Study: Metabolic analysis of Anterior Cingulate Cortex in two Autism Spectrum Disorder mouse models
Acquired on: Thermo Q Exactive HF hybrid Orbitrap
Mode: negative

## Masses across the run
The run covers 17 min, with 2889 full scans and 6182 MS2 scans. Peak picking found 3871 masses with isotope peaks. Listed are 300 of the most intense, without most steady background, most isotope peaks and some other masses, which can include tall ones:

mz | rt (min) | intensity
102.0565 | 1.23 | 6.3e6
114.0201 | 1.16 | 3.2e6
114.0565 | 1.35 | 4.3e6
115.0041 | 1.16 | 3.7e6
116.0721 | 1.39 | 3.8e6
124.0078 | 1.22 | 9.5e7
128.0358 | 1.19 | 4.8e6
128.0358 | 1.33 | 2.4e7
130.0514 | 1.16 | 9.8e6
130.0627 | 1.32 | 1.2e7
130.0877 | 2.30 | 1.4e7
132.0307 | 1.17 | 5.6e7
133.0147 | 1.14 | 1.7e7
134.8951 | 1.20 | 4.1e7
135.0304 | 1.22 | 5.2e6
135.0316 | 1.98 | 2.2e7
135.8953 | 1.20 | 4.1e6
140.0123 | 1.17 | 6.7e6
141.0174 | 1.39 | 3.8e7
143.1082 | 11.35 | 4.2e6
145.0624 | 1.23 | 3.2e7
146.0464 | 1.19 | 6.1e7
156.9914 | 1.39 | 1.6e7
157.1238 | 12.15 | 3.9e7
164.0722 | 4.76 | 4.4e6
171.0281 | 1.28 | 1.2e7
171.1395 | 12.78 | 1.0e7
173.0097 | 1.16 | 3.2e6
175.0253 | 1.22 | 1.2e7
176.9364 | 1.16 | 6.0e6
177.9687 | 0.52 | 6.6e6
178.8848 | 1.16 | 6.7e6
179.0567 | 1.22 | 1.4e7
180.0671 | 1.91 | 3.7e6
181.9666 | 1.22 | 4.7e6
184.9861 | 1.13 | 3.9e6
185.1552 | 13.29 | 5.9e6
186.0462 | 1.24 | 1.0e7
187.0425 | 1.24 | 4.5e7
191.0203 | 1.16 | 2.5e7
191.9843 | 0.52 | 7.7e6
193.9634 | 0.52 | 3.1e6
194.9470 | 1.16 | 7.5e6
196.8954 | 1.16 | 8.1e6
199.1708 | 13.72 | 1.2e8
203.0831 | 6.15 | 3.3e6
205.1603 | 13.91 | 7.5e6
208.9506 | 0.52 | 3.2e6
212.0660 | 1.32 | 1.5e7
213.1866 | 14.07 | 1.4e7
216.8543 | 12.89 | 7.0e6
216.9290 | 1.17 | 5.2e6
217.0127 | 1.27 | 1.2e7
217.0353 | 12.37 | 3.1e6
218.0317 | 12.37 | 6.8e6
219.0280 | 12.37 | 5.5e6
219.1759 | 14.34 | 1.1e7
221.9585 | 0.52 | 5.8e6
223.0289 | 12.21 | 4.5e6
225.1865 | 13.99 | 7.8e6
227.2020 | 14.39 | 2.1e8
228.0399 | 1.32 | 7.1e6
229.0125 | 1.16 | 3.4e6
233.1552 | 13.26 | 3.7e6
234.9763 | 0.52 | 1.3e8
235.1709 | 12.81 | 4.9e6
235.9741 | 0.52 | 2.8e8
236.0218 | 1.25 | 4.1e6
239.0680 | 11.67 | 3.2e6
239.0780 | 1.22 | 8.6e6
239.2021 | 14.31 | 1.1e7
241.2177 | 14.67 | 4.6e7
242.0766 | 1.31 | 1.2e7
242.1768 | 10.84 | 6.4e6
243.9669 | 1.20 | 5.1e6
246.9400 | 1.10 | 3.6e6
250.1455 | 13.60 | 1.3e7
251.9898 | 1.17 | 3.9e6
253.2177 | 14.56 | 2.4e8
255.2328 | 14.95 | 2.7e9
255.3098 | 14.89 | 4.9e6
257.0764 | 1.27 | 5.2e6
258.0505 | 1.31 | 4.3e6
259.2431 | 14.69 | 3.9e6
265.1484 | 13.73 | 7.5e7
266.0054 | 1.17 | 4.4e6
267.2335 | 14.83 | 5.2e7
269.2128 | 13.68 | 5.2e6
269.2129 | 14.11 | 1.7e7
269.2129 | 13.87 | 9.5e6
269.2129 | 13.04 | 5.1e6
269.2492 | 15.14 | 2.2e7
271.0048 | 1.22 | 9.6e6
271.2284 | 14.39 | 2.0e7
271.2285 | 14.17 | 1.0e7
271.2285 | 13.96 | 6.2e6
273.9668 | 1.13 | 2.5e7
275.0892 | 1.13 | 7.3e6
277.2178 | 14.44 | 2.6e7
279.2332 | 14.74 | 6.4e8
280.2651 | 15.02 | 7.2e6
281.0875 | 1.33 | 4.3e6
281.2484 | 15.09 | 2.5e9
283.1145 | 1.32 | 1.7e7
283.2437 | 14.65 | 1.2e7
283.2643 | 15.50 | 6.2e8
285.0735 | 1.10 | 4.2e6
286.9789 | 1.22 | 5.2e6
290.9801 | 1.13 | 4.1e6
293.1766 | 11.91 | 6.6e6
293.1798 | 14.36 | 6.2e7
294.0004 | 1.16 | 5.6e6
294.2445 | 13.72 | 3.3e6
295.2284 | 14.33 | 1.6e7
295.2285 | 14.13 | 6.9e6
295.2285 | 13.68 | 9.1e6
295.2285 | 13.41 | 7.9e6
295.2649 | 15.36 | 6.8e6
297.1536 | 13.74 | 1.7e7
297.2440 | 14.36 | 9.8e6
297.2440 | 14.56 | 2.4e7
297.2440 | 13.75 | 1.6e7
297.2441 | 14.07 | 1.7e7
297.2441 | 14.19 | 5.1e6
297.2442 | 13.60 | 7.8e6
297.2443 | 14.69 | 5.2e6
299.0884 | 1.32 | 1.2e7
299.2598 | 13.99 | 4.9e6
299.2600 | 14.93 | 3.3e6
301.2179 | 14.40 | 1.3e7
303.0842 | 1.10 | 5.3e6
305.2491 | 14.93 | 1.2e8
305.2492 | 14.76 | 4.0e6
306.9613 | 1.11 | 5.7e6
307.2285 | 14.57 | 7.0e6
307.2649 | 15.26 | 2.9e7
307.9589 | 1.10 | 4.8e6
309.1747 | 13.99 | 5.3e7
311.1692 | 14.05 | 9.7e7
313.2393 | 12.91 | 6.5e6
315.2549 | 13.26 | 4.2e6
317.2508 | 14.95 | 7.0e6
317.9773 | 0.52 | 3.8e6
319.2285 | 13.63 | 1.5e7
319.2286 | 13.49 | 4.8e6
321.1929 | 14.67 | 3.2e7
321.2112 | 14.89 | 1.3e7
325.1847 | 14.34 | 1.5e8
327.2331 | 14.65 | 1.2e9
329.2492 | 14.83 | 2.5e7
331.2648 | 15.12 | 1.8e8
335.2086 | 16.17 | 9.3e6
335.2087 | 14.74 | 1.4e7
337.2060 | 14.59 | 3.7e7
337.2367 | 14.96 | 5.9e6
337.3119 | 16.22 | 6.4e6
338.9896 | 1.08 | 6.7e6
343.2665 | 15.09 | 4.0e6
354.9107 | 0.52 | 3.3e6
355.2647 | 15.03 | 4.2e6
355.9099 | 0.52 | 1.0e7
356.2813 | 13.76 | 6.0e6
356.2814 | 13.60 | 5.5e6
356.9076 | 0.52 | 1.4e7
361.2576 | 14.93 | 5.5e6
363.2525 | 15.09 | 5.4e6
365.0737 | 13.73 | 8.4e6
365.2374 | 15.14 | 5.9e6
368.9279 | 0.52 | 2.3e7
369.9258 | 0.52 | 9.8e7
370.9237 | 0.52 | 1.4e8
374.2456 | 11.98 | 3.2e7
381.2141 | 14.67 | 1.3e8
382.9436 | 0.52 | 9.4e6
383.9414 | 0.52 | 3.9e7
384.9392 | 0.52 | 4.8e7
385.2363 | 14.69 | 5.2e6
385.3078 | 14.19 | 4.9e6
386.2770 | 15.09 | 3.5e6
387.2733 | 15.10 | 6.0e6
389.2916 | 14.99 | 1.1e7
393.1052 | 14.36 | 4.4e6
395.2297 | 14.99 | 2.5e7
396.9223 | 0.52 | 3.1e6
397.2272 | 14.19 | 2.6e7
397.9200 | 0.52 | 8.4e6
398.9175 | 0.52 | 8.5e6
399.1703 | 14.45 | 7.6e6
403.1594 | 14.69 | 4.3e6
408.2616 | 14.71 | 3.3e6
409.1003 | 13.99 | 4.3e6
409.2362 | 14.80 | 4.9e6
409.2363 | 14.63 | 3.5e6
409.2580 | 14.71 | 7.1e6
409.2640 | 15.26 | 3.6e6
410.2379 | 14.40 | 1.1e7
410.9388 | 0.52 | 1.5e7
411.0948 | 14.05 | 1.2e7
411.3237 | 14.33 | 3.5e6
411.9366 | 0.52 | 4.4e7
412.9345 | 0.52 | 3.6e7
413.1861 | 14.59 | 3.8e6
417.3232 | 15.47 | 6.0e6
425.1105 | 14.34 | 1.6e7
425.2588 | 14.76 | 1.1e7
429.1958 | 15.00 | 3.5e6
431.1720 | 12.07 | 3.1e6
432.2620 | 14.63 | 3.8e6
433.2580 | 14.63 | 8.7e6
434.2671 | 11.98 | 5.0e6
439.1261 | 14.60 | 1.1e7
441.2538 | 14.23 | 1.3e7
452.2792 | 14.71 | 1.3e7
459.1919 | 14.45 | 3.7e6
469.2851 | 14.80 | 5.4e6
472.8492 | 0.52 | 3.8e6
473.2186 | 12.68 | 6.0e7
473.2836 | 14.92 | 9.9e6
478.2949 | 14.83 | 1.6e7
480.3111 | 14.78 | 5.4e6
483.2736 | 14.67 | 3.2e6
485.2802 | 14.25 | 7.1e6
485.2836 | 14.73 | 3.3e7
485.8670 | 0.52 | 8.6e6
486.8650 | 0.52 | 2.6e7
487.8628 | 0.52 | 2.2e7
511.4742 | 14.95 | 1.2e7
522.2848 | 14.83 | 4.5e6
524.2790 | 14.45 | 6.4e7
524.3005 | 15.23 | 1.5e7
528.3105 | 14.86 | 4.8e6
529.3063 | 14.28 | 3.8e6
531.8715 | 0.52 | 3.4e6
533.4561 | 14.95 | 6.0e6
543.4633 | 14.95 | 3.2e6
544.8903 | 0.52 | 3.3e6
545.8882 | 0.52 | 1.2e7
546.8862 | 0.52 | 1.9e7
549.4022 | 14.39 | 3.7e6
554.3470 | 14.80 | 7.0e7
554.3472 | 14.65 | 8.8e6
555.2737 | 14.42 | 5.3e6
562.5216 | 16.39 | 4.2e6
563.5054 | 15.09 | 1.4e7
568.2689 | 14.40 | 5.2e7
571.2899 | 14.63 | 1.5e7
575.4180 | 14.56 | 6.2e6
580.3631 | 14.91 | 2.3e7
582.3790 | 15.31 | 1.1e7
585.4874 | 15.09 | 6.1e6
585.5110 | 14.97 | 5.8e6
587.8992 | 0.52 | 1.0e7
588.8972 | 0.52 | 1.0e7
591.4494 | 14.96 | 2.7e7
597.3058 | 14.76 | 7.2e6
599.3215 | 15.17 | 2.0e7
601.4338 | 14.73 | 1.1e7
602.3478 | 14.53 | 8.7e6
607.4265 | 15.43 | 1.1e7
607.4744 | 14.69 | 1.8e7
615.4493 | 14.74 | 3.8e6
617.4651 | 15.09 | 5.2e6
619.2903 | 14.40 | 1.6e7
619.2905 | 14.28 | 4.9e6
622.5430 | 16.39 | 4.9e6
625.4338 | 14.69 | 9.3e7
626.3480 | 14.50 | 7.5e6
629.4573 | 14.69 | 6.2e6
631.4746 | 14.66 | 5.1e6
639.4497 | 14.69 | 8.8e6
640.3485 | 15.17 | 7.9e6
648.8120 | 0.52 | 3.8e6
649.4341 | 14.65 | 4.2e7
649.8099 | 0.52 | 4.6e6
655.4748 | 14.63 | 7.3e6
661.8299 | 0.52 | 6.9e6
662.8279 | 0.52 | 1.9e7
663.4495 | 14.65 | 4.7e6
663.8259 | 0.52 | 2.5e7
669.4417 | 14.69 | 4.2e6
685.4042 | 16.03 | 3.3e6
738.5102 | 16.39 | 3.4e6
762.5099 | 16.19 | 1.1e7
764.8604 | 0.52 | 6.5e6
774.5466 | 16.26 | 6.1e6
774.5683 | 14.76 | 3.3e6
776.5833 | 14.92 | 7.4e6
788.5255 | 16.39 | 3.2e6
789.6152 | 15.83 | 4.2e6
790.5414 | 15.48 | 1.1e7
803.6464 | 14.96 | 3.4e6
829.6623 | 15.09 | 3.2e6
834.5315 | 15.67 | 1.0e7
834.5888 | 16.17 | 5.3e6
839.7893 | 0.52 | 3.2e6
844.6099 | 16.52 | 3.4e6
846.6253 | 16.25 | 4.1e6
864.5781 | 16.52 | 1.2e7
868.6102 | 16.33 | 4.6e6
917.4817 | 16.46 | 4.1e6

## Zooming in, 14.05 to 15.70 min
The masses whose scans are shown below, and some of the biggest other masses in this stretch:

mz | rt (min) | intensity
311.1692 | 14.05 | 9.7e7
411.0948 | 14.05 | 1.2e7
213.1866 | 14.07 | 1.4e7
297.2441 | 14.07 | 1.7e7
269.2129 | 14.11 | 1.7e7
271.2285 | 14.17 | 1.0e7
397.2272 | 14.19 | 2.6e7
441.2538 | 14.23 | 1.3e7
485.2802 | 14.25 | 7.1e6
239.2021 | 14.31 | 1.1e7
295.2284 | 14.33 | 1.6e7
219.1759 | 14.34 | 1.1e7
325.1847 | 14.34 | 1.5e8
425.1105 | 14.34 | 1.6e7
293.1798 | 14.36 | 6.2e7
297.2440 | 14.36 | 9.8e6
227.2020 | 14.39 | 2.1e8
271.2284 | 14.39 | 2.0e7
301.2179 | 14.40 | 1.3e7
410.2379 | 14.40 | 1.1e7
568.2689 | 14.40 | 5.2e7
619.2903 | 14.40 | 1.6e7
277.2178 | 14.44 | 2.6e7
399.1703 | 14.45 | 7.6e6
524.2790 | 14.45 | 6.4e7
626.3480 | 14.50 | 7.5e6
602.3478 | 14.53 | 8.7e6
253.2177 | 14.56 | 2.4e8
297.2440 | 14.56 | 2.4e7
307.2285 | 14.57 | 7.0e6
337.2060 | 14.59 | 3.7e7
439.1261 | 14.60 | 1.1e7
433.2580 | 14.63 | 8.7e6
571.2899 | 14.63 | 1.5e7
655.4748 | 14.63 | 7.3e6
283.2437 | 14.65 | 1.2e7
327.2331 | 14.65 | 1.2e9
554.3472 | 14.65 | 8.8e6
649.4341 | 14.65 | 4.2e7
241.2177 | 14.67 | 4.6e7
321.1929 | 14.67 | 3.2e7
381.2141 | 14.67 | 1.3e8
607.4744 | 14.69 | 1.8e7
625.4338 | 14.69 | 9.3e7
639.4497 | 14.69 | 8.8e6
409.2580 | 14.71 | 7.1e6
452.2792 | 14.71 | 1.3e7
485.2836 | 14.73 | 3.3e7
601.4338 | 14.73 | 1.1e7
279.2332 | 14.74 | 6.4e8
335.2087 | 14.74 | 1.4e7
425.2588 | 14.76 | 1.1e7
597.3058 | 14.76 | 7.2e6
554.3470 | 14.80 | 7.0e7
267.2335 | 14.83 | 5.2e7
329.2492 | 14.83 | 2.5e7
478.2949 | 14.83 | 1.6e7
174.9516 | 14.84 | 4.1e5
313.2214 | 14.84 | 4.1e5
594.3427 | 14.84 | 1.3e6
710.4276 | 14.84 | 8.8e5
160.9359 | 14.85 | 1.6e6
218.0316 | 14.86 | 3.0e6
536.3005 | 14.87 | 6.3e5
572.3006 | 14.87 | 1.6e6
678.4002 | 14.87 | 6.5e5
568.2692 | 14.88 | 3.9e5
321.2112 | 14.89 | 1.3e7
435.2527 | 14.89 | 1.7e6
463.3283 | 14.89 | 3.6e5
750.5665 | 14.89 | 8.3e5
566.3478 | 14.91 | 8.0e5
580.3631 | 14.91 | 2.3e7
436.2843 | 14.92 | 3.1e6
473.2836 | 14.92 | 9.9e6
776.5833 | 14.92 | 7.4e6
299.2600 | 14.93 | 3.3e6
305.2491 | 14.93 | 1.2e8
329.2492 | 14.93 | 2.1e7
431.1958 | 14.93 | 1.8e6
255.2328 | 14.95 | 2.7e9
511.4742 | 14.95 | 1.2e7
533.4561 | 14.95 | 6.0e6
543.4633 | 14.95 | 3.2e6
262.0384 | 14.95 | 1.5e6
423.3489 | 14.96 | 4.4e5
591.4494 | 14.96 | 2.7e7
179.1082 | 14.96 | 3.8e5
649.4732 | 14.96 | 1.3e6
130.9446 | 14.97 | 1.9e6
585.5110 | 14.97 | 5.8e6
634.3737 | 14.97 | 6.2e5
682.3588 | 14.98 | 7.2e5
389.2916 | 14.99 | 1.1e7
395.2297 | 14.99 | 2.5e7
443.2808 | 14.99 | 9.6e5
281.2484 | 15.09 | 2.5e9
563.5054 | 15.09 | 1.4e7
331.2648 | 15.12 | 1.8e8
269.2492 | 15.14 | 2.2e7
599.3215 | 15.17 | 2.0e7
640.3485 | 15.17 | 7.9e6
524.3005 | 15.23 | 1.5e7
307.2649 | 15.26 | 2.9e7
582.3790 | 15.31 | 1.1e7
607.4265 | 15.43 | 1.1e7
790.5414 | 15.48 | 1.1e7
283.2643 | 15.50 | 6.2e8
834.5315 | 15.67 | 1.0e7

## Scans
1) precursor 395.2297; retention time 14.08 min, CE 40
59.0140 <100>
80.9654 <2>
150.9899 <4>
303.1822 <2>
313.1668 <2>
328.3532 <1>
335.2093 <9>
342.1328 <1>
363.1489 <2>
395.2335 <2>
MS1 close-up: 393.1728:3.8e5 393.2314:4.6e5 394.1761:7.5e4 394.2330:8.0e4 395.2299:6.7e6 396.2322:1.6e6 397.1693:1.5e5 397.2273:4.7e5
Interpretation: Formula candidates: C18H35O9-, score 0.87. Under C18H35O9-: peaks explained: 335.2093 C16H31O7-, 59.0140 C2H3O2-.

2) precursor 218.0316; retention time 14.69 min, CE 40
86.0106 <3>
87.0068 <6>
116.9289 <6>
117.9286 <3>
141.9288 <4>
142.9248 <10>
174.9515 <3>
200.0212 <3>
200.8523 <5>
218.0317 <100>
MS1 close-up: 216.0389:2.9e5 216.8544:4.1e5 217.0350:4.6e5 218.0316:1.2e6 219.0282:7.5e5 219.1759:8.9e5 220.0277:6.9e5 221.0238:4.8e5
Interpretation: Reads as inorganic or metal-containing ion. Estimated probability 0.80.

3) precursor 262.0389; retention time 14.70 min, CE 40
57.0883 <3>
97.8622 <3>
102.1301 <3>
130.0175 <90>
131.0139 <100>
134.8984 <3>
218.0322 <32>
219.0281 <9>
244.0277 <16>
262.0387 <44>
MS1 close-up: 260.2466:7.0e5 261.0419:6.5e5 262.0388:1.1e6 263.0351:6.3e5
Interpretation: Reads as metal adduct ion. Estimated probability 0.60.

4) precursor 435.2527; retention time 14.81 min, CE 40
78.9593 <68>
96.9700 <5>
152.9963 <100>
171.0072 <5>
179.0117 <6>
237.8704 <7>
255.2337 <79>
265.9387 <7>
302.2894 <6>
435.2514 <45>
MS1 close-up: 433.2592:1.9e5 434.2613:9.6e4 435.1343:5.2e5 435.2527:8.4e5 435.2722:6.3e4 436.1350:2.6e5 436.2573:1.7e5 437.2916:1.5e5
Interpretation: Composition C21H40O7P-; not identified further. Estimated probability 1.00. Class: Glycerophospholipids. Possibly formed in the source.
Peak formulas, by exact mass:
  78.9593 = O3P-
  96.9700 = H2O4P-
  152.9963 = C3H6O5P-
  171.0072 = C3H8O6P-
  179.0117 = C5H8O5P-
  255.2337 = C16H31O2- (C5H9O5P lost)
  435.2514 = C21H40O7P- precursor

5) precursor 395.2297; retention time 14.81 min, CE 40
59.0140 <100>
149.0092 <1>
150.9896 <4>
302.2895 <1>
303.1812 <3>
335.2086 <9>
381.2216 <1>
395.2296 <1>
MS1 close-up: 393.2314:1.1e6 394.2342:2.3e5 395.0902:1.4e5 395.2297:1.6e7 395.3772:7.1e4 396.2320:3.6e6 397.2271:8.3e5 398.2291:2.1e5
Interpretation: The ion is best explained as C18H35O9-.
Peak formulas, by exact mass:
  59.0140 = C2H3O2-
  335.2086 = C16H31O7- (C2H4O2 lost)
  395.2296 = C18H35O9- precursor

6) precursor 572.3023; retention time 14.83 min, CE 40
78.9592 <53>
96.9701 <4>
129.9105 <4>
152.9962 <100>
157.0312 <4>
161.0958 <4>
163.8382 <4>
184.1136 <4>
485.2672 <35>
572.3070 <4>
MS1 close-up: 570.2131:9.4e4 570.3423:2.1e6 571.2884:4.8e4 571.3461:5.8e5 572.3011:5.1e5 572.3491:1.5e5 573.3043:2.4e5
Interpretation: A weak lead: LPS 22:4, C28H48NO9P, [M-H]-. Estimated probability 0.57.
Peak formulas, by exact mass:
  78.9592 = O3P-
  96.9701 = H2O4P-
  152.9962 = C3H6O5P-
  485.2672 = C25H42O7P- (C3H5NO2 lost)
  572.3070 = C28H47NO9P- precursor

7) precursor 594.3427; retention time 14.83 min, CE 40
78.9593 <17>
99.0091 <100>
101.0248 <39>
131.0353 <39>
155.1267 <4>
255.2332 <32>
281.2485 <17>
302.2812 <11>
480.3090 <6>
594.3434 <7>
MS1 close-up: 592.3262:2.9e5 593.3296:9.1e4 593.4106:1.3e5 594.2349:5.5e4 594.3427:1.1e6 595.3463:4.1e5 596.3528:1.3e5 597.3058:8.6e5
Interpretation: Likely the lipid PC 20:1;O2 (C28H54NO10P, [M-H]-). Estimated probability 0.76.
Peak formulas, by exact mass:
  78.9593 = O3P-
  99.0091 = C4H3O3-
  101.0248 = C4H5O3-
  131.0353 = C5H7O4-
  255.2332 = C16H31O2-
  281.2485 = C18H33O2-
  594.3434 = C28H53NO10P- precursor

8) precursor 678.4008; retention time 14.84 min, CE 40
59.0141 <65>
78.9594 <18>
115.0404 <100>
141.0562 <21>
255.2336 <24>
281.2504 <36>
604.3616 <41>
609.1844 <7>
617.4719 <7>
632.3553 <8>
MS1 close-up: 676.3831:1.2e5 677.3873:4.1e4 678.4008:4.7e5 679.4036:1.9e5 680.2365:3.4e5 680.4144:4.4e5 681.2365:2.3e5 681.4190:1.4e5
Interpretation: Tentative composition C33H61NO11P-.
Peak formulas, by exact mass:
  59.0141 = C2H3O2-
  78.9594 = O3P-
  115.0404 = C5H7O3-
  141.0562 = C7H9O3-
  255.2336 = C16H31O2-

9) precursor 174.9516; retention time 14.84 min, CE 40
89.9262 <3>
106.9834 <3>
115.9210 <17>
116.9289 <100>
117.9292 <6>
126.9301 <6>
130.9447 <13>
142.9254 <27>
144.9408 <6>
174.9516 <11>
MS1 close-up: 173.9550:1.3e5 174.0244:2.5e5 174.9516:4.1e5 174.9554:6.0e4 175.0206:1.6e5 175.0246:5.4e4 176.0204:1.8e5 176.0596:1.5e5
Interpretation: Reads as inorganic or metal-containing ion. Estimated probability 0.80.

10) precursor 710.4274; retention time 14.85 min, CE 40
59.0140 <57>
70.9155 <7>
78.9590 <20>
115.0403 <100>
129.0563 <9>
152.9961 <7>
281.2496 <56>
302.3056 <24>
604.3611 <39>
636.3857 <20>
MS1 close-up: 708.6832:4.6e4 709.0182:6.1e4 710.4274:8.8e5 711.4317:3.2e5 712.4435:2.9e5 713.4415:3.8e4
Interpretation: Tentative composition C34H65NO12P-. Estimated probability 0.59.
Peak formulas, by exact mass:
  59.0140 = C2H3O2-
  78.9590 = O3P-
  115.0403 = C5H7O3-
  129.0563 = C6H9O3-
  152.9961 = C3H6O5P-
  281.2496 = C18H33O2-

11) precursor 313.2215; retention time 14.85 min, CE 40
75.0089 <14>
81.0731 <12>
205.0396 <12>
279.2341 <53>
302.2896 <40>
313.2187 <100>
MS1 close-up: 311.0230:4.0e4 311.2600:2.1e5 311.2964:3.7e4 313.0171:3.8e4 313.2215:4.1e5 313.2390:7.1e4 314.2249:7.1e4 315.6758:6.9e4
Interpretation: Losses from the precursor: H2S to 279.2341.

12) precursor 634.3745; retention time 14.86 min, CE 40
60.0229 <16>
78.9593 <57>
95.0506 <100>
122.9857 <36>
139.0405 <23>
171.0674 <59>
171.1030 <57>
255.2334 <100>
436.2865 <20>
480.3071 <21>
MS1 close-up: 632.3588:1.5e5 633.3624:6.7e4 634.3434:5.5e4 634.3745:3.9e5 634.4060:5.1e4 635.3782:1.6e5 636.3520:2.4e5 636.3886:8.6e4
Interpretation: Tentative composition C31H57NO10P-. Another ion of the same compound would help confirm this. Estimated probability 0.72.
Peak formulas, by exact mass:
  78.9593 = O3P-
  95.0506 = C6H7O-
  122.9857 = C2H4O4P-
  139.0405 = C7H7O3-
  171.0674 = C8H11O4-
  171.1030 = C9H15O3-
  255.2334 = C16H31O2-
  436.2865 = C28H38NO3-

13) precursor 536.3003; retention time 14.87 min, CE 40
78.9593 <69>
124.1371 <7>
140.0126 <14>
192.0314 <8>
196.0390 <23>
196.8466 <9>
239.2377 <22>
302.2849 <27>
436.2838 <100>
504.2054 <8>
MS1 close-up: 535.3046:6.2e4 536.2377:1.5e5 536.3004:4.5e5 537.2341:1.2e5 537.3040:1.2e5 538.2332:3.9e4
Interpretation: A weak lead: PE O-20:2;O2, C25H48NO9P, [M-H]-. This scan alone may not settle the call. Estimated probability 0.71.
Peak formulas, by exact mass:
  78.9593 = O3P-
  140.0126 = C2H7NO4P-
  192.0314 = C9H6NO4-
  196.0390 = C5H11NO5P-
  436.2838 = C21H43NO6P- (C4H4O3 lost)

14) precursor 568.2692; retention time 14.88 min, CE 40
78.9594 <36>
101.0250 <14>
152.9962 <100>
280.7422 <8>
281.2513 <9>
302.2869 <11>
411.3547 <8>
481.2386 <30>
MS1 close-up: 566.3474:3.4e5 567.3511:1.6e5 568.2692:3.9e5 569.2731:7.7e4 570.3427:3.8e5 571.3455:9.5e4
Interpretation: Likely the lipid LPS 22:6 (C28H44NO9P, [M-H]-). Estimated probability 0.85.
Peak formulas, by exact mass:
  78.9594 = O3P-
  101.0250 = C4H5O3-
  152.9962 = C3H6O5P-
  302.2869 = C21H36N-
  481.2386 = C25H38O7P- (C3H5NO2 lost)

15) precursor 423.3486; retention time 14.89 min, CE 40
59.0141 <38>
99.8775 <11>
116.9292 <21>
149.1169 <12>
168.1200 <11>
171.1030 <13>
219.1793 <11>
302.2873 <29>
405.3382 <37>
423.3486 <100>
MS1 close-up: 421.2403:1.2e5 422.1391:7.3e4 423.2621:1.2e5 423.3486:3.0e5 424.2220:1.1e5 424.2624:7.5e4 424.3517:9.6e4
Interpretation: Tentative composition C26H47O4-.

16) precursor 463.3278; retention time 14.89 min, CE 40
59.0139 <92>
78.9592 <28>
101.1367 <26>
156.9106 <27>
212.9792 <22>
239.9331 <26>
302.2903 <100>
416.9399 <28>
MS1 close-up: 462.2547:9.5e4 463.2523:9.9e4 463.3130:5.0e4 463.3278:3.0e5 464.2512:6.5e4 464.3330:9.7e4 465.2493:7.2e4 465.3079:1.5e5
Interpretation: Tentative composition C24H47O8-. This scan alone may not settle the call.

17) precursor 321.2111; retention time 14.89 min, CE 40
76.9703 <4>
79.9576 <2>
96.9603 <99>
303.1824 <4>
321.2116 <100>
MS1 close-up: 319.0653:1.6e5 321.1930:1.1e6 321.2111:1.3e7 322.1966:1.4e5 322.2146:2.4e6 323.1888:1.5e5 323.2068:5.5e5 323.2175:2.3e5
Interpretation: Tentative composition C16H33O4S-. Estimated probability 0.65.
Chance of each structure for C16H34O4S [M-H]-:
  9% Hexadecyl sulfate, CCCCCCCCCCCCCCCCOS(=O)(=O)O
  7% 7-methylpentadecyl hydrogen sulfate, CCCCCCCCC(C)CCCCCCOS(=O)(=O)O
  7% 2-hexyldecyl hydrogen sulfate, CCCCCCCCC(CCCCCC)COS(=O)(=O)O
  77% none of these
Peak formulas, by exact mass:
  76.9703 = CHO2S-
  96.9603 = HO4S-
  321.2116 = C16H33O4S- precursor

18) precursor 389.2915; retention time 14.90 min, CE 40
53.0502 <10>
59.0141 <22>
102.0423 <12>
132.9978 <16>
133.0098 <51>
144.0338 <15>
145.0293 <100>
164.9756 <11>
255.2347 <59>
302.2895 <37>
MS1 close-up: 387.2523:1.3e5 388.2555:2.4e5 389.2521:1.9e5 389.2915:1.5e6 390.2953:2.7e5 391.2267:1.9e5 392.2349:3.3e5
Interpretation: Tentative composition C21H41O6-.

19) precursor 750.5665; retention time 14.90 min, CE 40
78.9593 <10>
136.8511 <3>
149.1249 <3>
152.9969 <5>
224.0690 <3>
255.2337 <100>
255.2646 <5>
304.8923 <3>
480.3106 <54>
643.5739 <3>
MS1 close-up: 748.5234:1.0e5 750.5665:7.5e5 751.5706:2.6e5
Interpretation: Tentative composition C40H81NO9P-. Estimated probability 0.84. Class: Glycerophospholipids.
Peak formulas, by exact mass:
  78.9593 = O3P-
  152.9969 = C3H6O5P-
  255.2337 = C16H31O2-
  480.3106 = C23H47NO7P-

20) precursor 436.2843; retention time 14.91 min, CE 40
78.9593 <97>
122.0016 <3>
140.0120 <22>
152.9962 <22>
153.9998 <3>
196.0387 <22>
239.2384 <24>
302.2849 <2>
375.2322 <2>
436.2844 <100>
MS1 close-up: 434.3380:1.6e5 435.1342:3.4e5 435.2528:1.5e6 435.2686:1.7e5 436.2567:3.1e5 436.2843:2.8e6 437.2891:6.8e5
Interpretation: Composition C21H43NO6P-; not identified further. Estimated probability 1.00. Class: Glycerophospholipids.
Peak formulas, by exact mass:
  78.9593 = O3P-
  140.0120 = C2H7NO4P-
  152.9962 = C3H6O5P-
  196.0387 = C5H11NO5P-
  239.2384 = C16H31O- (C5H12NO5P lost)
  436.2844 = C21H43NO6P- precursor

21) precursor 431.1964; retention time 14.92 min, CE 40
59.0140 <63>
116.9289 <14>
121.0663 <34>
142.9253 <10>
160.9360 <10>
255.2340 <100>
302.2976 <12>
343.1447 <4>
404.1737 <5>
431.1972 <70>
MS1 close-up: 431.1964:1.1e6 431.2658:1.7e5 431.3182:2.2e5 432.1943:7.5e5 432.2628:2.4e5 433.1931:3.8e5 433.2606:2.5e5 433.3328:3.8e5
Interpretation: Unassigned.

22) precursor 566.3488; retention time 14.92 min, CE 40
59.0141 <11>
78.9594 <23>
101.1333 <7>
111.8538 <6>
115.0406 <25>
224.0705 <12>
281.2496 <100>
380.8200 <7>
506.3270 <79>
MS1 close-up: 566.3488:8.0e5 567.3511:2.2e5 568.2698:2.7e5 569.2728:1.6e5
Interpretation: Fragments are those of a lysophosphatidylcholine. Mass fits LPC 18:1, C26H52NO7P, as [M+HCOO]-.
Peak formulas, by exact mass:
  59.0141 = C2H3O2-
  78.9594 = O3P-
  101.1333 = C7H17-
  115.0406 = C5H7O3-
  224.0705 = C7H15NO5P-
  281.2496 = C18H33O2-
  506.3270 = C25H49NO7P- (C2H4O2 lost)

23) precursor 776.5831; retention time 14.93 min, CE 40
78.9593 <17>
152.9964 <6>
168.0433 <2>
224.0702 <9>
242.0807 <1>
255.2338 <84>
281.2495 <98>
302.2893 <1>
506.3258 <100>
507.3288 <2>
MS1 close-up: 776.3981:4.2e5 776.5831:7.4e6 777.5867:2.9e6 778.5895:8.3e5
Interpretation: Tentative composition C42H83NO9P-. Estimated probability 0.81.
Peak formulas, by exact mass:
  78.9593 = O3P-
  152.9964 = C3H6O5P-
  224.0702 = C7H15NO5P-
  255.2338 = C16H31O2-
  281.2495 = C18H33O2-
  506.3258 = C25H49NO7P-

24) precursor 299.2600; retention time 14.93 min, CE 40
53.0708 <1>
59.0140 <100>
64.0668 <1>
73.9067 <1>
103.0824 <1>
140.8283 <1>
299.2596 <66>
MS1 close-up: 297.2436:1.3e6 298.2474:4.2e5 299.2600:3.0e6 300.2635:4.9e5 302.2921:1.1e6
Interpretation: Tentative composition C18H35O3-. Possibly formed in the source. Estimated probability 0.86.
Peak formulas, by exact mass:
  59.0140 = C2H3O2-
  299.2596 = C18H35O3- precursor

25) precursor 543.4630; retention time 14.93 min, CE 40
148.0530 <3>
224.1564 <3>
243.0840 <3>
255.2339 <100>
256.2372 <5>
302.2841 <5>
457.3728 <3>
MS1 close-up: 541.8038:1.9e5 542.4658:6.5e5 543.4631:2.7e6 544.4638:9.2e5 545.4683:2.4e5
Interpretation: Tentative composition C32H63O6-. This scan alone may not settle the call. Estimated probability 0.89.
Peak formulas, by exact mass:
  255.2339 = C16H31O2-

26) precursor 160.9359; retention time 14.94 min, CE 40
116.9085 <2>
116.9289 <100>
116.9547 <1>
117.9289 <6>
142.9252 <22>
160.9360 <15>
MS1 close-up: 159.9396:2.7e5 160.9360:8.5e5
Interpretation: Reads as inorganic or metal-containing ion. Estimated probability 0.80.

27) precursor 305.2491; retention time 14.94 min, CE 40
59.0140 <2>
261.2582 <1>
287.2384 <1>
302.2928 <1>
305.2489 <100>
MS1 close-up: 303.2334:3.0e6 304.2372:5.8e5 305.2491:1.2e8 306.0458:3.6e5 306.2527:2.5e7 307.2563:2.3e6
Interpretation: Ion C20H33O2-, likely [M-H]- of C20H34O2; structure open. Estimated probability 0.98. Class: Fatty Acyls.
Peak formulas, by exact mass:
  59.0140 = C2H3O2-
  287.2384 = C20H31O- (H2O lost)
  305.2489 = C20H33O2- precursor

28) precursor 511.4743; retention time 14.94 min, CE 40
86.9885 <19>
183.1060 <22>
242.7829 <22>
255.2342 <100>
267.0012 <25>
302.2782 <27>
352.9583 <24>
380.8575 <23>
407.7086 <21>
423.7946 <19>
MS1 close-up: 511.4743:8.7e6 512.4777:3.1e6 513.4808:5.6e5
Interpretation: Composition C32H63O4-; not identified further. Much of the strong signal is not assigned to this ion.

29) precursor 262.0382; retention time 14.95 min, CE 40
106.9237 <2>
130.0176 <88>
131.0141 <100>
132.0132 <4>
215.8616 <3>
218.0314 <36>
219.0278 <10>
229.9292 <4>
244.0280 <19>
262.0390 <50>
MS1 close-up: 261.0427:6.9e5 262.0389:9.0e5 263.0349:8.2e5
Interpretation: Reads as metal adduct ion. Estimated probability 0.60.

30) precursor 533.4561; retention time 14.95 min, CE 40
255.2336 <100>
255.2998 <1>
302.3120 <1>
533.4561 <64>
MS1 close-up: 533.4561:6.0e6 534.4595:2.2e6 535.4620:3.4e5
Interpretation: Tentative composition C32H62NaO4-. Another ion of the same compound would help confirm this. Estimated probability 0.88.
Peak formulas, by exact mass:
  255.2336 = C16H31O2-
  533.4561 = C32H62NaO4- precursor

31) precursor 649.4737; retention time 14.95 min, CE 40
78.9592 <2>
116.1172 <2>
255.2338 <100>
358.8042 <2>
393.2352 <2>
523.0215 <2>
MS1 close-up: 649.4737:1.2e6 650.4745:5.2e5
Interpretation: Formula candidates: C35H71O6P2-, score 0.36.

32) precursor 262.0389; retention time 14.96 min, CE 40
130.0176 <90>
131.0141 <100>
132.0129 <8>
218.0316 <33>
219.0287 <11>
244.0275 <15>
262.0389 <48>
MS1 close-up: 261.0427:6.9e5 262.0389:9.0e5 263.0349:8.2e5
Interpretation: Reads as metal adduct ion. Estimated probability 0.60.

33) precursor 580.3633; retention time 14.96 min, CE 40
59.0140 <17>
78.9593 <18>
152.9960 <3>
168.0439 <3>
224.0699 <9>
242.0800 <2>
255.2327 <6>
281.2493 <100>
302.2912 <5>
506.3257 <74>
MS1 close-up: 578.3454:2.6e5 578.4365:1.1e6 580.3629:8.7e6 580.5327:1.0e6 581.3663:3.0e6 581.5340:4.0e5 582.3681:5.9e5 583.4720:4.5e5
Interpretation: Appears at about the same time as scan 22, and the two masses fit one molecule, C26H52NO7P, as [M+HCOO]- there and [M+CH3COO]- here. That would make the ion C28H55NO9P-.
Peak formulas, by exact mass:
  59.0140 = C2H3O2-
  78.9593 = O3P-
  224.0699 = C7H15NO5P-
  281.2493 = C18H33O2-
  506.3257 = C25H49NO7P- (C3H6O2 lost)

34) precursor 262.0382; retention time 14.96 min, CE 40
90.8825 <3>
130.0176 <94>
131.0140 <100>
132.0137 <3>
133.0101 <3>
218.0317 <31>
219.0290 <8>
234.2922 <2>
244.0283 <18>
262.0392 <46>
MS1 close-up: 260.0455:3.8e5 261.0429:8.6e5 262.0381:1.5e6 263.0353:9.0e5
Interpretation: Reads as metal adduct ion. Estimated probability 0.60.

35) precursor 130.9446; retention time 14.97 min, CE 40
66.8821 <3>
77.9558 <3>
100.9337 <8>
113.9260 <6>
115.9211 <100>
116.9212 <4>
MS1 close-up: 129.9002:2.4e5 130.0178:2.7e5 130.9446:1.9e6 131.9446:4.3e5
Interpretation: Reads as inorganic or metal-containing ion. Estimated probability 0.80.

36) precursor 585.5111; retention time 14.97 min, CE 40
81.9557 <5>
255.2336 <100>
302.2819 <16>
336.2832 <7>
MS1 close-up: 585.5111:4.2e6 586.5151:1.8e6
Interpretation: Tentative composition C35H69O6-. Estimated probability 0.89. Class: Glycerolipids.
Peak formulas, by exact mass:
  255.2336 = C16H31O2-

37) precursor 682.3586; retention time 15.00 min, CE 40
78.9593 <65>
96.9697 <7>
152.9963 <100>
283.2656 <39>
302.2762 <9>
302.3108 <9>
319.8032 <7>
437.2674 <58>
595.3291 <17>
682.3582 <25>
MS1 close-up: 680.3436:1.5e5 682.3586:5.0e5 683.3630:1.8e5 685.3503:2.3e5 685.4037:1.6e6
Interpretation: A weak lead: PS 24:1;O, C30H56NO11P, [M+HCOO]-. Another ion of the same compound would help confirm this. Estimated probability 0.71.
Peak formulas, by exact mass:
  78.9593 = O3P-
  96.9697 = H2O4P-
  152.9963 = C3H6O5P-
  283.2656 = C18H35O2-
  437.2674 = C21H42O7P-
  682.3582 = C31H57NO13P- precursor

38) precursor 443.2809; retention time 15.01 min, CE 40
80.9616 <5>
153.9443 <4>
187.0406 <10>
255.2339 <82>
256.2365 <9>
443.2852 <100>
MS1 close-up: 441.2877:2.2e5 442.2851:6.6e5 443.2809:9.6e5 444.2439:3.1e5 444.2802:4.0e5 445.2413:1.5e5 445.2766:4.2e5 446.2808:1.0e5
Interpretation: Formula candidates: C27H39O5-, score 0.46.

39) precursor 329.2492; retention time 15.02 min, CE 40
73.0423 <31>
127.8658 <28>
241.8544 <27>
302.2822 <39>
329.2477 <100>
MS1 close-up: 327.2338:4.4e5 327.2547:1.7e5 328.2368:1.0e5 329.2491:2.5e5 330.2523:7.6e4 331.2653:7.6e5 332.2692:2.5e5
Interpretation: Tentative composition C22H33O2-. Much of the strong signal is not assigned to this ion.

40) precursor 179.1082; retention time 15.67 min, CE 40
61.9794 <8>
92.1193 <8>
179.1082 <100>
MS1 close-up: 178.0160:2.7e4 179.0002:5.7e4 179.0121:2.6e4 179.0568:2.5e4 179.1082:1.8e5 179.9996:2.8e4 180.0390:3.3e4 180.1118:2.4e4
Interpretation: Tentative composition C11H15O2-. This scan alone may not settle the call.

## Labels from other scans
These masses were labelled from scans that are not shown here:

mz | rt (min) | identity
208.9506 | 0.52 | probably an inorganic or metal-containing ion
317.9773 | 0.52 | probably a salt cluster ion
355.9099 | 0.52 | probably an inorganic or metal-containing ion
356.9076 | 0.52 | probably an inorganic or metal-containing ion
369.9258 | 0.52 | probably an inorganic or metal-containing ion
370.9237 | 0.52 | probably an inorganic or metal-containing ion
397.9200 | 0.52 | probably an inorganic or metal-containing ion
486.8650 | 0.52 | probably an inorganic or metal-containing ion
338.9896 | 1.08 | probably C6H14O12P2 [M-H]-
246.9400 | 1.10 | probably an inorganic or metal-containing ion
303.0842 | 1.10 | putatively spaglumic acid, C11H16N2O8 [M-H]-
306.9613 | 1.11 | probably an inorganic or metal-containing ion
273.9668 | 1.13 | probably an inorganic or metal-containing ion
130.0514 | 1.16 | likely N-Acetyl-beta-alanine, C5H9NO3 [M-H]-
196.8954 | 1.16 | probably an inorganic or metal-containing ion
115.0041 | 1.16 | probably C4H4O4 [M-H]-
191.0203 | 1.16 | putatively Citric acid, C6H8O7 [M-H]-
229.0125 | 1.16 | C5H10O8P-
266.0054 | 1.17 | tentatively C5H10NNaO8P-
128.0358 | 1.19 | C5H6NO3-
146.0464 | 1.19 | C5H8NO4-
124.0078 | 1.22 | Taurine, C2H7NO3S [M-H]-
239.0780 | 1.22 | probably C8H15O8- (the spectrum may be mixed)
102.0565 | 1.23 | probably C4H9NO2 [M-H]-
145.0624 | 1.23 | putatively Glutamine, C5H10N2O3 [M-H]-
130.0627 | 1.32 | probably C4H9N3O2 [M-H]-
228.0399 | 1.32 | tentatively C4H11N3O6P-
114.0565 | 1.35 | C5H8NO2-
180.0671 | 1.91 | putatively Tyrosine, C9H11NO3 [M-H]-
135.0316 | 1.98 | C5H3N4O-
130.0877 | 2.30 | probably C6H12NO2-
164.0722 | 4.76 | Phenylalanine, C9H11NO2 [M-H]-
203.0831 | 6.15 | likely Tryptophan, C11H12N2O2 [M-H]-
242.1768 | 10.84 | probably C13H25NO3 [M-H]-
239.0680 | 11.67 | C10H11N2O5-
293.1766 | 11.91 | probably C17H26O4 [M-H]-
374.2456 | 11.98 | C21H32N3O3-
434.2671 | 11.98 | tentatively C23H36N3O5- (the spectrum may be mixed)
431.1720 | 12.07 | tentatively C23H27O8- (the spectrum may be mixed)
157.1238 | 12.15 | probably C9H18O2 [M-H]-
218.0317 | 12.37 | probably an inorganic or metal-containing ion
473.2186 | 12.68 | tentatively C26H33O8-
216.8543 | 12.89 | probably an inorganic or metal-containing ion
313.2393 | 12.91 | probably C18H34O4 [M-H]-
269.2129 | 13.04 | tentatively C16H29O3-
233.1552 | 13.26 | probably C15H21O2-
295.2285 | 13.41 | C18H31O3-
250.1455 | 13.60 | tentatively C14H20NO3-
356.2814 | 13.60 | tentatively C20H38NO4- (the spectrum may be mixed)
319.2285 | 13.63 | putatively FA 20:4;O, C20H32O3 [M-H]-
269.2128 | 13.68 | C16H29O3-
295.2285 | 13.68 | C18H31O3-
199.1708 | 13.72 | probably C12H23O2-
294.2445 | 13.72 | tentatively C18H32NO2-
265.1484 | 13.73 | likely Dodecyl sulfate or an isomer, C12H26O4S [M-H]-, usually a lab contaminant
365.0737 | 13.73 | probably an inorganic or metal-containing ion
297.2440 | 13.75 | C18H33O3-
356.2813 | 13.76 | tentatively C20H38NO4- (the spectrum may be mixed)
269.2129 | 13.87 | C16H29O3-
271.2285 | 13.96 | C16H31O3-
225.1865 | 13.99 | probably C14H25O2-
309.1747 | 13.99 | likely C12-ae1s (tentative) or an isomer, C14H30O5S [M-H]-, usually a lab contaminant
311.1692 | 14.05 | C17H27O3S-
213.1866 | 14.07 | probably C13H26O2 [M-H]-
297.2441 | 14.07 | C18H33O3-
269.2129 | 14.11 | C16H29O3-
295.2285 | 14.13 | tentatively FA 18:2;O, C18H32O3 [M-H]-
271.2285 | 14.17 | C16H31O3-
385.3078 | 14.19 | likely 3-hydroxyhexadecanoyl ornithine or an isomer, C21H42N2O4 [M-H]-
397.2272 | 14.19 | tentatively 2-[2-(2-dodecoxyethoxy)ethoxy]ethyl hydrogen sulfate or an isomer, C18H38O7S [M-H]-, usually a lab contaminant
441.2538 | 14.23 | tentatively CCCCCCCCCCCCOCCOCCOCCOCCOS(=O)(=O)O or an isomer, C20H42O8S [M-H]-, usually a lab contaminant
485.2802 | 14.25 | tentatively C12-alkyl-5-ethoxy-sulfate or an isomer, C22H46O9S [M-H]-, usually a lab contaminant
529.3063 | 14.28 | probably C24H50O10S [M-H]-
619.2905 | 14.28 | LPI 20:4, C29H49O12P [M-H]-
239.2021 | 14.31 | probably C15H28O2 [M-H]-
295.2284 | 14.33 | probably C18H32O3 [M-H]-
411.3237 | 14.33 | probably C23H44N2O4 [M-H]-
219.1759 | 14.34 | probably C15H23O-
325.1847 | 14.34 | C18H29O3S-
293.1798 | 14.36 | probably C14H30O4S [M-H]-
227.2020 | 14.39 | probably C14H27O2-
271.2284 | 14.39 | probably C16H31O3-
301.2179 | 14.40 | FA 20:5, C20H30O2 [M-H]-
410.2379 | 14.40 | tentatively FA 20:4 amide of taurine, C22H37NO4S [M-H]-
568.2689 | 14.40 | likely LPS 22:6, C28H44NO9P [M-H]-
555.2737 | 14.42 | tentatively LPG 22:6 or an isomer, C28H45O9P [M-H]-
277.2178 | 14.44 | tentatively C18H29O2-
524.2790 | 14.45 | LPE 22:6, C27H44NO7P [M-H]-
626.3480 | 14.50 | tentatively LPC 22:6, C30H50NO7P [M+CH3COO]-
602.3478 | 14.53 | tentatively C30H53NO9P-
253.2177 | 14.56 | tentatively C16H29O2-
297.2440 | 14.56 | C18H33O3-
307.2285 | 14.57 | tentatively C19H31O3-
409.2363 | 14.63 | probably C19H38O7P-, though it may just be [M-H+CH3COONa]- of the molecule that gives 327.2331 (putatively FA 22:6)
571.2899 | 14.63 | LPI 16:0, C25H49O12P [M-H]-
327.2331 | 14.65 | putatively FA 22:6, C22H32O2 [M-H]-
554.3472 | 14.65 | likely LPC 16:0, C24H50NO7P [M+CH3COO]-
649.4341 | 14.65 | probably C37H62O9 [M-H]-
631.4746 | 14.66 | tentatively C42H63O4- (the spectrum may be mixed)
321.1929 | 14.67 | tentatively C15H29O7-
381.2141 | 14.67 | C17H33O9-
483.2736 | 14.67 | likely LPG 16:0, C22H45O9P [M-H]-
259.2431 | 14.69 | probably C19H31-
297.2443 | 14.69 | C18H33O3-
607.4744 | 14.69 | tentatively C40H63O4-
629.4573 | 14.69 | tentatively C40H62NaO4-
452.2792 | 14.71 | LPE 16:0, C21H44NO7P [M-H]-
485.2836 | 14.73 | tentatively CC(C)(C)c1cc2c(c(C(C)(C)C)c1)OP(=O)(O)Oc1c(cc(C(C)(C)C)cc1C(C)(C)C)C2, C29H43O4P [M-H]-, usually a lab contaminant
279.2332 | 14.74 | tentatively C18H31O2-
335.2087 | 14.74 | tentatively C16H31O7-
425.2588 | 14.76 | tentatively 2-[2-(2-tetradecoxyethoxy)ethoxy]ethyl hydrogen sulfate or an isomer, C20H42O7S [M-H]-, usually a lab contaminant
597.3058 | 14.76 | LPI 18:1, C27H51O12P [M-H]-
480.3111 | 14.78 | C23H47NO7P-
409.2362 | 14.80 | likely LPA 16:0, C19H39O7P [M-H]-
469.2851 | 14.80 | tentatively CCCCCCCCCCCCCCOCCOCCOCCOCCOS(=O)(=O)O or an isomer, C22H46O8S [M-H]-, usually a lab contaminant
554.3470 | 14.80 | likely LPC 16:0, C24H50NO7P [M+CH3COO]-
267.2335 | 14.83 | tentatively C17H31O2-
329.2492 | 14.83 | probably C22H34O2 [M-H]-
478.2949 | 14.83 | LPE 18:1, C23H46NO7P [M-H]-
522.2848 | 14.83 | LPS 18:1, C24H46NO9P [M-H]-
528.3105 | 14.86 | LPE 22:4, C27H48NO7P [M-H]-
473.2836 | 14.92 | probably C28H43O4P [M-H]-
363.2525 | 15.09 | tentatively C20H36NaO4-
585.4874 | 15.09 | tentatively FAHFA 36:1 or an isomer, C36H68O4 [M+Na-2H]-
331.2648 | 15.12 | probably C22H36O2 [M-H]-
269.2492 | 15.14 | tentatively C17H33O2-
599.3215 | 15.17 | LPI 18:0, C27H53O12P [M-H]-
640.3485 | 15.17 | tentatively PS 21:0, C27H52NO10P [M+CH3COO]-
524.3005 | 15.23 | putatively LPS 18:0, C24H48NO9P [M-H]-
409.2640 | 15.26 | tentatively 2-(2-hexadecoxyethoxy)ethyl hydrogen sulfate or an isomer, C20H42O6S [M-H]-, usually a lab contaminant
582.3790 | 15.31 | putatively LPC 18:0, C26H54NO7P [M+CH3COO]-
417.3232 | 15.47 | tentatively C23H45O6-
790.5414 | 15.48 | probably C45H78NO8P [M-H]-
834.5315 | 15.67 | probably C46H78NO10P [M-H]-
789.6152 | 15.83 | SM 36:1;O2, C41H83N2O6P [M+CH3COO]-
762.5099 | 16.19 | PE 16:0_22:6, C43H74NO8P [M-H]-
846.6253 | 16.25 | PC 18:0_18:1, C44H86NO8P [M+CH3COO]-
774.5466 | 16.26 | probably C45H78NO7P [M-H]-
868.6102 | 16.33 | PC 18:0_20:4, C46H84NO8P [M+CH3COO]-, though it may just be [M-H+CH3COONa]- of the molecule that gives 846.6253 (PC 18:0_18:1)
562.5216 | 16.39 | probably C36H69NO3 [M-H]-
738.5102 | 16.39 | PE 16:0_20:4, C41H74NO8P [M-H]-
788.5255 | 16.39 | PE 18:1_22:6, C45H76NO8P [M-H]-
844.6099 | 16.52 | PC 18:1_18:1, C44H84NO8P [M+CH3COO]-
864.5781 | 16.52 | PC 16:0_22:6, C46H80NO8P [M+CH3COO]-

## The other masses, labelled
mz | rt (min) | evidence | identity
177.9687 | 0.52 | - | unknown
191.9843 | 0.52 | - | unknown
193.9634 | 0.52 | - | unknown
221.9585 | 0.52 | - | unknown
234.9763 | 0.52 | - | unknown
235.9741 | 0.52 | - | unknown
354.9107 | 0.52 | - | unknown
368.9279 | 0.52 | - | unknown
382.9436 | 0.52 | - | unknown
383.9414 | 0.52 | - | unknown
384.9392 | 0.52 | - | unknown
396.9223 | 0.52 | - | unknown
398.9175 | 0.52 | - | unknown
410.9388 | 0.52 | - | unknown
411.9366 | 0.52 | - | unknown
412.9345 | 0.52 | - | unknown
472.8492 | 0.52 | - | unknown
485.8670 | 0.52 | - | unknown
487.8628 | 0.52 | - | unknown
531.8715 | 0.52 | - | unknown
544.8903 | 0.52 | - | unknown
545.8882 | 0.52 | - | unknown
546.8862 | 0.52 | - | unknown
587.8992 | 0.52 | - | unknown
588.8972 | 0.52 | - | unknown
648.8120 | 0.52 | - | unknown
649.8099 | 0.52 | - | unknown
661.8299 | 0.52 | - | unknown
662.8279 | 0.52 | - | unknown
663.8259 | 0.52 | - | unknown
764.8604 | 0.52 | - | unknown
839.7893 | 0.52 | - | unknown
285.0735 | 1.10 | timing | probably [M-H-H2O]- of the molecule that gives 303.0842 (putatively spaglumic acid)
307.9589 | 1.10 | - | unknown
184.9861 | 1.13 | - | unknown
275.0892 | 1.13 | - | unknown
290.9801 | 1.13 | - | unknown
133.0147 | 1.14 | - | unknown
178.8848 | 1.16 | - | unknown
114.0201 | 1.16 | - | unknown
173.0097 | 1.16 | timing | probably [M-H-H2O]- of the molecule that gives 191.0203 (putatively Citric acid)
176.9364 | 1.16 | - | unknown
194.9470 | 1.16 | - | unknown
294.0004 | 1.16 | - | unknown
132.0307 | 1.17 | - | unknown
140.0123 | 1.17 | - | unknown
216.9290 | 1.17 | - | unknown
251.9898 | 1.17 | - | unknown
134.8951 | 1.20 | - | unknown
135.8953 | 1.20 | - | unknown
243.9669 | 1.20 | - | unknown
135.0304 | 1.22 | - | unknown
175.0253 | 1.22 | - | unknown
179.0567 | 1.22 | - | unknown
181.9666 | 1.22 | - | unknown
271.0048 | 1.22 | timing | probably [2M+Na-2H]- of the molecule that gives 124.0078 (Taurine)
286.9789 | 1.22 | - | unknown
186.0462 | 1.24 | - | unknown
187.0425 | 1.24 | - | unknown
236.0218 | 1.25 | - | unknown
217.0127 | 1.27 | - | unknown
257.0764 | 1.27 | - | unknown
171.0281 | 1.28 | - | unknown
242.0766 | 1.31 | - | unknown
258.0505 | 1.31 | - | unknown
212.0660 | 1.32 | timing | probably [M-H+CH3COONa]- of the molecule that gives 130.0627 (C4H9N3O2)
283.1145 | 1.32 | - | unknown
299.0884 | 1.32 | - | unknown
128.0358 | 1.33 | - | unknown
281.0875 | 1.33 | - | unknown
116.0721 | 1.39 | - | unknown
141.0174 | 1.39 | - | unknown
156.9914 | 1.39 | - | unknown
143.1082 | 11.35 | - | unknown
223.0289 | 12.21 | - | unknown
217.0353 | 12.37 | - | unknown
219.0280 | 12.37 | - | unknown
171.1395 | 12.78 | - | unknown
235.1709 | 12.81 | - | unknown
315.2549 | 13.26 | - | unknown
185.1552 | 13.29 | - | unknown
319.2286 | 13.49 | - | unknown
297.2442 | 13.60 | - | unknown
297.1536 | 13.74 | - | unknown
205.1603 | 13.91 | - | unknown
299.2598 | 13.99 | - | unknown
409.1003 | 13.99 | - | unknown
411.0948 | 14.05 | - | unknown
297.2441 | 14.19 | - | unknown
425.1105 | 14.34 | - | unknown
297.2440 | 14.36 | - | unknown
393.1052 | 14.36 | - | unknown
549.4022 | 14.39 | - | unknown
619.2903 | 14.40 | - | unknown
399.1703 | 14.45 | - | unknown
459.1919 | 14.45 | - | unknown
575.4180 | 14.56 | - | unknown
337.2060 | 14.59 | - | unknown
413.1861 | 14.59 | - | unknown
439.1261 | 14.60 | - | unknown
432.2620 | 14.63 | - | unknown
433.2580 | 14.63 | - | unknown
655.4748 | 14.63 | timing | probably [2M-H]- of the molecule that gives 327.2331 (putatively FA 22:6)
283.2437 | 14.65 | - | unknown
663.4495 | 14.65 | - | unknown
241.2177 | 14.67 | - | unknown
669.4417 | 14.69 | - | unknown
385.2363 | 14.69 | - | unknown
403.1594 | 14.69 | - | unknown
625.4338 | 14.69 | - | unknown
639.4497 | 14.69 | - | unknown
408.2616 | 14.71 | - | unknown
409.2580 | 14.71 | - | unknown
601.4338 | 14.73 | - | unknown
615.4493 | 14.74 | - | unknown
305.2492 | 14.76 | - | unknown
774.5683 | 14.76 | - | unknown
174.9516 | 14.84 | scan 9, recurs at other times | probably an inorganic or metal-containing ion (perhaps background, or a peak's tail)
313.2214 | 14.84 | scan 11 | unknown
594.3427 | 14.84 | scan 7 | likely PC 20:1;O2, C28H54NO10P [M-H]-
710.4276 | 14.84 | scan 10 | tentatively C34H65NO12P-
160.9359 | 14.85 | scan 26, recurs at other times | probably an inorganic or metal-containing ion (perhaps background, or a peak's tail)
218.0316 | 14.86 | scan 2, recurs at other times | probably an inorganic or metal-containing ion (perhaps background, or a peak's tail)
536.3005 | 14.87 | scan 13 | tentatively PE O-20:2;O2, C25H48NO9P [M-H]-
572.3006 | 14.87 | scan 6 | tentatively LPS 22:4, C28H48NO9P [M-H]-
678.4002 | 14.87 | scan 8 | tentatively C33H61NO11P-
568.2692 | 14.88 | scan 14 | likely LPS 22:6, C28H44NO9P [M-H]-
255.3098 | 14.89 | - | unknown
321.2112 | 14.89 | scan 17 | tentatively C16H33O4S-
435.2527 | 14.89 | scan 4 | C21H40O7P-
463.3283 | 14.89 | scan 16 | tentatively C24H47O8-
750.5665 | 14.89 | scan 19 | tentatively C40H81NO9P-
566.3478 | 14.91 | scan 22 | LPC 18:1, C26H52NO7P [M+HCOO]-
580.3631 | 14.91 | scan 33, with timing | probably [M+CH3COO]- of the molecule that gives 566.3478 (LPC 18:1)
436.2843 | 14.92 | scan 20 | C21H43NO6P-
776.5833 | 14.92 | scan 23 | tentatively C42H83NO9P-
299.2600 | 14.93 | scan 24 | tentatively C18H35O3-
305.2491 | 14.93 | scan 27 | probably C20H34O2 [M-H]-
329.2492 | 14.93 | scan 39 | tentatively C22H33O2- (the spectrum may be mixed)
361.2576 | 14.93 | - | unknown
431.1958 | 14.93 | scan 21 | unknown
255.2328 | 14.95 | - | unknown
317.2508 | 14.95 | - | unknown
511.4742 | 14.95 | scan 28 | probably C32H63O4- (the spectrum may be mixed)
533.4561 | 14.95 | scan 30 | tentatively C32H62NaO4-
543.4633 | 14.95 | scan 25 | tentatively C32H63O6-
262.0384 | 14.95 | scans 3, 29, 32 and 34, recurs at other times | probably a metal adduct ion (perhaps background, or a peak's tail)
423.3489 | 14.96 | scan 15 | tentatively C26H47O4-
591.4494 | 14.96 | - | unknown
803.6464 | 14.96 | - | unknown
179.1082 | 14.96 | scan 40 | tentatively C11H15O2-
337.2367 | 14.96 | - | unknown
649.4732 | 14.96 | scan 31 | unknown
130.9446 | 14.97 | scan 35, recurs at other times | probably an inorganic or metal-containing ion (perhaps background, or a peak's tail)
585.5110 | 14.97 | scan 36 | tentatively C35H69O6-
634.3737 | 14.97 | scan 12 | tentatively C31H57NO10P-
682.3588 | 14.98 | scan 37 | tentatively PS 24:1;O, C30H56NO11P [M+HCOO]-
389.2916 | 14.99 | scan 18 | tentatively C21H41O6-
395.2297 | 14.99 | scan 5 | C18H35O9-
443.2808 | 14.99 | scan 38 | unknown
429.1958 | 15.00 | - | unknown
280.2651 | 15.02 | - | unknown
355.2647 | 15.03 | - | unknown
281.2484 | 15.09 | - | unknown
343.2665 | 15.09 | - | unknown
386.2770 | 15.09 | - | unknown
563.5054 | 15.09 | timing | probably [M-H]- of the molecule that gives 585.4874 (tentatively FAHFA 36:1 or an isomer)
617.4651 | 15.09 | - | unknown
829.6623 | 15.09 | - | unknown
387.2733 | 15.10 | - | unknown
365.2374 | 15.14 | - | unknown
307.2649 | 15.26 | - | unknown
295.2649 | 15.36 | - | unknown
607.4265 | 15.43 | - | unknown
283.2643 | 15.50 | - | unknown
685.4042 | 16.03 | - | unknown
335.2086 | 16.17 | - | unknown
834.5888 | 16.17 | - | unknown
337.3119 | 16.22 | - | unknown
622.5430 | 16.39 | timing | probably [M+CH3COO]- of the molecule that gives 562.5216 (C36H69NO3)
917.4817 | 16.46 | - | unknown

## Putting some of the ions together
- At 1.10 min, 2 masses probably come from one molecule, putatively spaglumic acid (C11H16N2O8): 303.0842 [M-H]- and 285.0735 [M-H-H2O]-.
- At 1.16 min, 2 masses probably come from one molecule, putatively Citric acid (C6H8O7): 191.0203 [M-H]- and 173.0097 [M-H-H2O]-.
- At 1.22 min, 2 masses probably come from one molecule, Taurine (C2H7NO3S): 124.0078 [M-H]- and 271.0048 [2M+Na-2H]-.
- At 1.32 min, 2 masses probably come from one molecule, C4H9N3O2: 130.0627 [M-H]- and 212.0660 [M-H+CH3COONa]-.
- At 14.65 min, 2 masses probably come from one molecule, putatively FA 22:6 (C22H32O2): 327.2331 [M-H]- and 655.4748 [2M-H]-.
- At 14.91 min, 2 masses probably come from one molecule, LPC 18:1 (C26H52NO7P): 566.3478 [M+HCOO]- and 580.3631 [M+CH3COO]-.
- At 15.09 min, 2 masses probably come from one molecule, tentatively FAHFA 36:1 or an isomer (C36H68O4): 585.4874 [M+Na-2H]- and 563.5054 [M-H]-.
- At 16.39 min, 2 masses probably come from one molecule, C36H69NO3: 562.5216 [M-H]- and 622.5430 [M+CH3COO]-.